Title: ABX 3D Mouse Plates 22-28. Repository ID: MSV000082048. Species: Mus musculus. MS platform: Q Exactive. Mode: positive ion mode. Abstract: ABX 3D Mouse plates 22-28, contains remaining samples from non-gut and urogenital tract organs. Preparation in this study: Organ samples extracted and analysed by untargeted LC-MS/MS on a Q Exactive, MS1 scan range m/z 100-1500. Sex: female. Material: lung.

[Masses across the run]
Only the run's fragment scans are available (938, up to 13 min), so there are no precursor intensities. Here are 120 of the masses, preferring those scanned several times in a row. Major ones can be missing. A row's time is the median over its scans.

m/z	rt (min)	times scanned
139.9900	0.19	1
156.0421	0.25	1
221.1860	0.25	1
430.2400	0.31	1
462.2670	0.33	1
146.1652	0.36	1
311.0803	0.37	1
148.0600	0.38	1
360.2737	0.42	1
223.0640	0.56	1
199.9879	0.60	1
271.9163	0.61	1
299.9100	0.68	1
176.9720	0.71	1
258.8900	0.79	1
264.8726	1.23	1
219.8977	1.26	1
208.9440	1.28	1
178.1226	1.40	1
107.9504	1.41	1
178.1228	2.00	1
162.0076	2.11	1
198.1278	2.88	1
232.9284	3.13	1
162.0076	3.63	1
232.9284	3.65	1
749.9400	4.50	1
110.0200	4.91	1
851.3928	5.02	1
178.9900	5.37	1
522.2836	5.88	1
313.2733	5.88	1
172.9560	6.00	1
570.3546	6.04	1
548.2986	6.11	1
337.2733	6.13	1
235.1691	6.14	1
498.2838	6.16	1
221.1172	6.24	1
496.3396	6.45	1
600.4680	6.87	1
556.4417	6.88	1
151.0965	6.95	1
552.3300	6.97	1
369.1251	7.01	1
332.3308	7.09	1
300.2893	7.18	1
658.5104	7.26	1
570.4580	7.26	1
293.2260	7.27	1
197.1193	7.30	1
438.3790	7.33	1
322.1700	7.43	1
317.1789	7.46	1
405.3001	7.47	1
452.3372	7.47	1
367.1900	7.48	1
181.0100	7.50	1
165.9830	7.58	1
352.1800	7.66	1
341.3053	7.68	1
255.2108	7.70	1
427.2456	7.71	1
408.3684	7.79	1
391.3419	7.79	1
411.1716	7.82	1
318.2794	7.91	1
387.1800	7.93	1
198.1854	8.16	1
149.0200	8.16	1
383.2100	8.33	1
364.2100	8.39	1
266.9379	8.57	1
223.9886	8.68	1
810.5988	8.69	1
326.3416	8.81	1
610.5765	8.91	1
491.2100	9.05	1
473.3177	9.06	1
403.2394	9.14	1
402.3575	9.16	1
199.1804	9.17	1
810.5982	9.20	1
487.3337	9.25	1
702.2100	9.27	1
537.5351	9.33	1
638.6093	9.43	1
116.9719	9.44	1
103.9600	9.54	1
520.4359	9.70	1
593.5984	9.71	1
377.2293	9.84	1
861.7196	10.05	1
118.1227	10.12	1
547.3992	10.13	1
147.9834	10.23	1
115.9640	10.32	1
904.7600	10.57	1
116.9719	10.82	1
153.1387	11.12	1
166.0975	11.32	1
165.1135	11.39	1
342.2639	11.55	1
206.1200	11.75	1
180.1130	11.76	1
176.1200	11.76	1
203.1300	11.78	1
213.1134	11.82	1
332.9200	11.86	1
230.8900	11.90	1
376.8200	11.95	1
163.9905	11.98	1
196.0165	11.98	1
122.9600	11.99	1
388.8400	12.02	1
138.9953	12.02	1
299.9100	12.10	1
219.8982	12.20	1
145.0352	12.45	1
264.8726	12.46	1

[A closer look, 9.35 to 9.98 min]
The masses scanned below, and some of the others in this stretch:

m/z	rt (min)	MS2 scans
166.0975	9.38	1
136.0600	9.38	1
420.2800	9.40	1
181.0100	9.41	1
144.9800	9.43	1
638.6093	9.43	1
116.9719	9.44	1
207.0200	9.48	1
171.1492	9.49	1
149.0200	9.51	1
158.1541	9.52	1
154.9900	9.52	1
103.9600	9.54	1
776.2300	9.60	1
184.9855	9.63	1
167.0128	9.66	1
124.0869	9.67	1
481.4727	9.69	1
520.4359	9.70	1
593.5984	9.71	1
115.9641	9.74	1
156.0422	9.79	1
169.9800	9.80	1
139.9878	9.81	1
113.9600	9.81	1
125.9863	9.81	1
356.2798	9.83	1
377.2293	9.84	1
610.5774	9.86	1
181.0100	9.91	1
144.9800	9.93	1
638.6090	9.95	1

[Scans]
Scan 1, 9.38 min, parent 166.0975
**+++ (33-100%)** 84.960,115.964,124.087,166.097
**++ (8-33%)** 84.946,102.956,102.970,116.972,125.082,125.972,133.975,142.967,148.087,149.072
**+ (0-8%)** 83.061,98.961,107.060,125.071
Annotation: Best ion formula, uncertain: C8H12N3O+. Much of the strong signal is not assigned to this ion.

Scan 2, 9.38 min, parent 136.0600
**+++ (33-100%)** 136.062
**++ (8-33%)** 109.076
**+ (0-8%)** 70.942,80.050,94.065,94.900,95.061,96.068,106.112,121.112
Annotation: No annotation.

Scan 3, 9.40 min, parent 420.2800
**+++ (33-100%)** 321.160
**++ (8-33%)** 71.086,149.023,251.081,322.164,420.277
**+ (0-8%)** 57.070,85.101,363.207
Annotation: By mass alone: 85.101 C6H13+, 71.086 C5H11+, 57.070 C4H9+.

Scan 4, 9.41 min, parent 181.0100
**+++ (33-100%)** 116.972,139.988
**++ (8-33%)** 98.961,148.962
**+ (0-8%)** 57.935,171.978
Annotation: Reads as inorganic or metal-containing ion.

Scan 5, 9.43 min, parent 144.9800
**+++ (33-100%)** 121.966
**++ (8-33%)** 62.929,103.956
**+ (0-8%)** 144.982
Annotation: Reads as inorganic or metal-containing ion. This scan alone may not settle the call.

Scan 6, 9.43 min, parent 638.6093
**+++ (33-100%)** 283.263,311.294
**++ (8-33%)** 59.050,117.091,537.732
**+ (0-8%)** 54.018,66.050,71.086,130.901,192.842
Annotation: Best ion formula, uncertain: C40H80NO4+.
Peak assignments:
m/z 59.050 C3H7O+
m/z 71.086 C5H11+
m/z 117.091 C6H13O2+
m/z 283.263 C18H35O2+
m/z 311.294 C20H39O2+

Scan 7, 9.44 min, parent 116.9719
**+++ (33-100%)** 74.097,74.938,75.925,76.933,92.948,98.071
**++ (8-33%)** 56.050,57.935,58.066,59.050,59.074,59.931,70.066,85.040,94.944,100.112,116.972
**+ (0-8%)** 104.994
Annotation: Reads as inorganic or metal-containing ion.

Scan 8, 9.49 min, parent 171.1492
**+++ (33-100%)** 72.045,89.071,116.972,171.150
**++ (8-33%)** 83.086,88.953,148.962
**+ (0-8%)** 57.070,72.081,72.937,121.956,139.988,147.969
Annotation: [M+H]+ of C9H18N2O; best candidate, uncertain: 3-Cyclohexyl-1,1-dimethylurea, CN(C)C(=O)NC1CCCCC1.
Chance of each structure for C9H18N2O [M+H]+:
57% 3-Cyclohexyl-1,1-dimethylurea, CN(C)C(=O)NC1CCCCC1
43% something else
Peak assignments:
m/z 57.070 C4H9+ (loss of C5H10N2O)
m/z 72.045 C3H6NO+ (loss of C6H13N)
m/z 72.081 C4H10N+ (loss of C5H9NO)
m/z 83.086 C6H11+ (loss of C3H8N2O)
m/z 89.071 C3H9N2O+ (loss of C6H10)
m/z 171.150 precursor

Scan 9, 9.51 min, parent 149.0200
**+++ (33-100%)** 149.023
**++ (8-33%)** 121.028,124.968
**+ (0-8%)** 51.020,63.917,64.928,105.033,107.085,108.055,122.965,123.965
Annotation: Unknown.

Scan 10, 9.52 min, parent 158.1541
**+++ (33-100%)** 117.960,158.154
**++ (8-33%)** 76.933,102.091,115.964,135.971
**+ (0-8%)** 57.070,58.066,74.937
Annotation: Best ion formula, uncertain: C9H20NO+.

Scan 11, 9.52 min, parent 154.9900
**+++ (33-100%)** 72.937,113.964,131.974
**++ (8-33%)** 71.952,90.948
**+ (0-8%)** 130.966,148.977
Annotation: Reads as inorganic or metal-containing ion.

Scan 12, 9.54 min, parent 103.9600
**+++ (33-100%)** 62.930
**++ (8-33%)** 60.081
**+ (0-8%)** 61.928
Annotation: Reads as inorganic or metal-containing ion. This scan alone may not settle the call.

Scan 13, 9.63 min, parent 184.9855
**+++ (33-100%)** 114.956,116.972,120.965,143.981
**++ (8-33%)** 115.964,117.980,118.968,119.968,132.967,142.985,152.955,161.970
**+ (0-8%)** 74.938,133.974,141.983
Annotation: Reads as inorganic or metal-containing ion.

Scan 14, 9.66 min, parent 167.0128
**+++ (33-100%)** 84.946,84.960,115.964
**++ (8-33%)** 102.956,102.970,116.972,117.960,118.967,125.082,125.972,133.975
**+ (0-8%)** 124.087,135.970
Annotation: Reads as inorganic or metal-containing ion.

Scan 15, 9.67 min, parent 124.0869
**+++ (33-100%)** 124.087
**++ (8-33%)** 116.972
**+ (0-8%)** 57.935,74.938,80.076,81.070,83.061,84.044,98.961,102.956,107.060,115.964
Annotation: Ion formula C6H10N3+; adduct and structure open.

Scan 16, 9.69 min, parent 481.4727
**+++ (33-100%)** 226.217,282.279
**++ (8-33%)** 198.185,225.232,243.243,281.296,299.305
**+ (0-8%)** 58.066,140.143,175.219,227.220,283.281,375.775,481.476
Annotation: Likely formula C30H60N2O2 ([M+H]+, ion C30H61N2O2+).
Chance of each structure for C30H60N2O2 [M+H]+:
18% CCCCCCCCCCCCCCCC(=O)NCCNC(=O)CCCCCCCCCCC (in silico)
82% something else
Peak assignments:
m/z 58.066 C3H8N+
m/z 140.143 C9H18N+
m/z 198.185 C12H24NO+
m/z 225.232 C14H29N2+
m/z 226.217 C14H28NO+
m/z 243.243 C14H31N2O+
m/z 281.296 C18H37N2+
m/z 282.279 C18H36NO+ (loss of C12H25NO)
m/z 481.476 precursor

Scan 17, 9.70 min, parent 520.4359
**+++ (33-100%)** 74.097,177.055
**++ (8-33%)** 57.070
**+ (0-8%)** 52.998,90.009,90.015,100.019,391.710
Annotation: Best ion formula, uncertain: C32H58NO4+.
Peak assignments:
m/z 57.070 C4H9+
m/z 177.055 C10H9O3+

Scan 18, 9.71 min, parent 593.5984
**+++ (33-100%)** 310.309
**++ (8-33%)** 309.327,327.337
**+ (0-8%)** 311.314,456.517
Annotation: Ion formula C38H77N2O2+; adduct and structure open.

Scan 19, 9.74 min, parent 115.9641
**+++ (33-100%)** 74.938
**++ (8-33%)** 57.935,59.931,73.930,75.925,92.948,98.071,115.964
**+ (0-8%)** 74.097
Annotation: Reads as inorganic or metal-containing ion.

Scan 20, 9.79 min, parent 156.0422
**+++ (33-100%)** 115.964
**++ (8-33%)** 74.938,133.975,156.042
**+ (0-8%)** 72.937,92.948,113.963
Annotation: Reads as inorganic or metal-containing ion.

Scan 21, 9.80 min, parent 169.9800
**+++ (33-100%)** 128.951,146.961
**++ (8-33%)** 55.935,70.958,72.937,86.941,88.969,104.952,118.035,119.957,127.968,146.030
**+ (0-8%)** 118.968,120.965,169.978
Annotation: Reads as inorganic or metal-containing ion.

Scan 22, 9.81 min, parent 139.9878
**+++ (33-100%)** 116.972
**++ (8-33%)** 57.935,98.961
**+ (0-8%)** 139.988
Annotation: Reads as inorganic or metal-containing ion.

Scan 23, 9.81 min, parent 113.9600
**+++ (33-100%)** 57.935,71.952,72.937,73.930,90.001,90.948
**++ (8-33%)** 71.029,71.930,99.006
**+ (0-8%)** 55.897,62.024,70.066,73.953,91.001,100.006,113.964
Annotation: Reads as inorganic or metal-containing ion. This scan alone may not settle the call.

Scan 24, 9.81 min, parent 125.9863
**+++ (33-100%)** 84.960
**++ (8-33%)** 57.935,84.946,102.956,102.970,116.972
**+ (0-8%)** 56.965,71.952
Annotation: Reads as inorganic or metal-containing ion.

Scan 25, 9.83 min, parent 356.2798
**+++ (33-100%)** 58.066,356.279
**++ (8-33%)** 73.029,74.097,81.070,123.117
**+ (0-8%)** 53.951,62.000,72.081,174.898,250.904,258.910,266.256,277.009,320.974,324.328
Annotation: Likely formula C20H37NO4 ([M+H]+, ion C20H38NO4+). Likely class: Fatty Acyls.
Chance of each structure for C20H37NO4 [M+H]+:
11% COC(=O)CCCCCCCCC(=O)OC1CC(C)(C)NC(C)(C)C1 (in silico)
3% CCC(C)(CC(C)(C)C(=O)OC)C(=O)OC1CC(C)(C)NC(C)(C)C1
86% something else
Peak assignments:
m/z 58.066 C3H8N+
m/z 72.081 C4H10N+
m/z 73.029 C3H5O2+
m/z 74.097 C4H12N+
m/z 81.070 C6H9+
m/z 123.117 C9H15+
m/z 356.279 precursor

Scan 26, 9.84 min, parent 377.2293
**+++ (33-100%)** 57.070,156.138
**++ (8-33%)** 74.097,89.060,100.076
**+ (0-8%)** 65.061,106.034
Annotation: By mass alone: 156.138 C9H18NO+, 100.076 C5H10NO+, 89.060 C4H9O2+, 74.097 C4H12N+, 57.070 C4H9+.

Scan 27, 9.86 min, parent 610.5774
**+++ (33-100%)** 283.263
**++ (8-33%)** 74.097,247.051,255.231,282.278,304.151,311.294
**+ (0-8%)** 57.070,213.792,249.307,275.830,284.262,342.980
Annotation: Ion formula C38H76NO4+; adduct and structure open.
Chance of each structure for C38H76NO4 [M]+:
14% bis(2-hexadecanoyloxyethyl)-dimethylazanium, CCCCCCCCCCCCCCCC(=O)OCC[N+](C)(C)CCOC(=O)CCCCCCCCCCCCCCC
86% something else
Peak assignments:
m/z 57.070 C4H9+
m/z 282.278 C18H36NO+
m/z 283.263 C18H35O2+
m/z 311.294 C20H39O2+

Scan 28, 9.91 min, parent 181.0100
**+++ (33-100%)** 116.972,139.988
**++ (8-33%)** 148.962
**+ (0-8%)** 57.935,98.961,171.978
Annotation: Reads as inorganic or metal-containing ion.

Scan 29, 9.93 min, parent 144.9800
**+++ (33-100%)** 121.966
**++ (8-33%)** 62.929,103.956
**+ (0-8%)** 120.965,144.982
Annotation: Reads as inorganic or metal-containing ion.

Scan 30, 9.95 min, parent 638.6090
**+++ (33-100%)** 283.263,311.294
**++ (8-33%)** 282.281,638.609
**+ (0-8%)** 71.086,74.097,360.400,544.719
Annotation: Ion formula C40H80NO4+; adduct and structure open.
Peak assignments:
m/z 71.086 C5H11+
m/z 283.263 C18H35O2+
m/z 311.294 C20H39O2+
m/z 638.609 precursor

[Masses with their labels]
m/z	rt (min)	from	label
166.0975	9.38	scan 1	tentatively C8H12N3O+ (the spectrum may be mixed)
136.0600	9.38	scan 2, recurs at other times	unassigned (perhaps background, or a peak's tail)
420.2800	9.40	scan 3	unassigned
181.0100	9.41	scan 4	probably an inorganic or metal-containing ion
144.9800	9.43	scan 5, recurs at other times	probably an inorganic or metal-containing ion (perhaps background, or a peak's tail)
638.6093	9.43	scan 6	tentatively C40H80NO4+
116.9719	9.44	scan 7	probably an inorganic or metal-containing ion
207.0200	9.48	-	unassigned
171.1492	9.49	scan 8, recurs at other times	tentatively 3-Cyclohexyl-1,1-dimethylurea, C9H18N2O [M+H]+ (perhaps background, or a peak's tail)
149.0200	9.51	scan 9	unassigned
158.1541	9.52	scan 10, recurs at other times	tentatively C9H20NO+ (perhaps background, or a peak's tail)
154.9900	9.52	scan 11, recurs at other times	probably an inorganic or metal-containing ion (perhaps background, or a peak's tail)
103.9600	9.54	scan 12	probably an inorganic or metal-containing ion
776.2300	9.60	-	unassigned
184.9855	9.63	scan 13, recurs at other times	probably an inorganic or metal-containing ion (perhaps background, or a peak's tail)
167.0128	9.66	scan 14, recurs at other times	probably an inorganic or metal-containing ion (perhaps background, or a peak's tail)
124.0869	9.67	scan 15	probably C6H10N3+
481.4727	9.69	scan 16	probably C30H60N2O2 [M+H]+
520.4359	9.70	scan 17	tentatively C32H58NO4+
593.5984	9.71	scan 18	probably C38H77N2O2+
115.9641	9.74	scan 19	probably an inorganic or metal-containing ion
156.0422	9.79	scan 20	probably an inorganic or metal-containing ion
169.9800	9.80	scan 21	probably an inorganic or metal-containing ion
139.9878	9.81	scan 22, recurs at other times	probably an inorganic or metal-containing ion (perhaps background, or a peak's tail)
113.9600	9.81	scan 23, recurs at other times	probably an inorganic or metal-containing ion (perhaps background, or a peak's tail)
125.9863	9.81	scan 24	probably an inorganic or metal-containing ion
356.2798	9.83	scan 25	probably C20H37NO4 [M+H]+
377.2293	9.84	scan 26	unassigned
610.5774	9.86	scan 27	C38H76NO4+
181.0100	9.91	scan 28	probably an inorganic or metal-containing ion
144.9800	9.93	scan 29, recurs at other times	probably an inorganic or metal-containing ion (perhaps background, or a peak's tail)
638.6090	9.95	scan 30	C40H80NO4+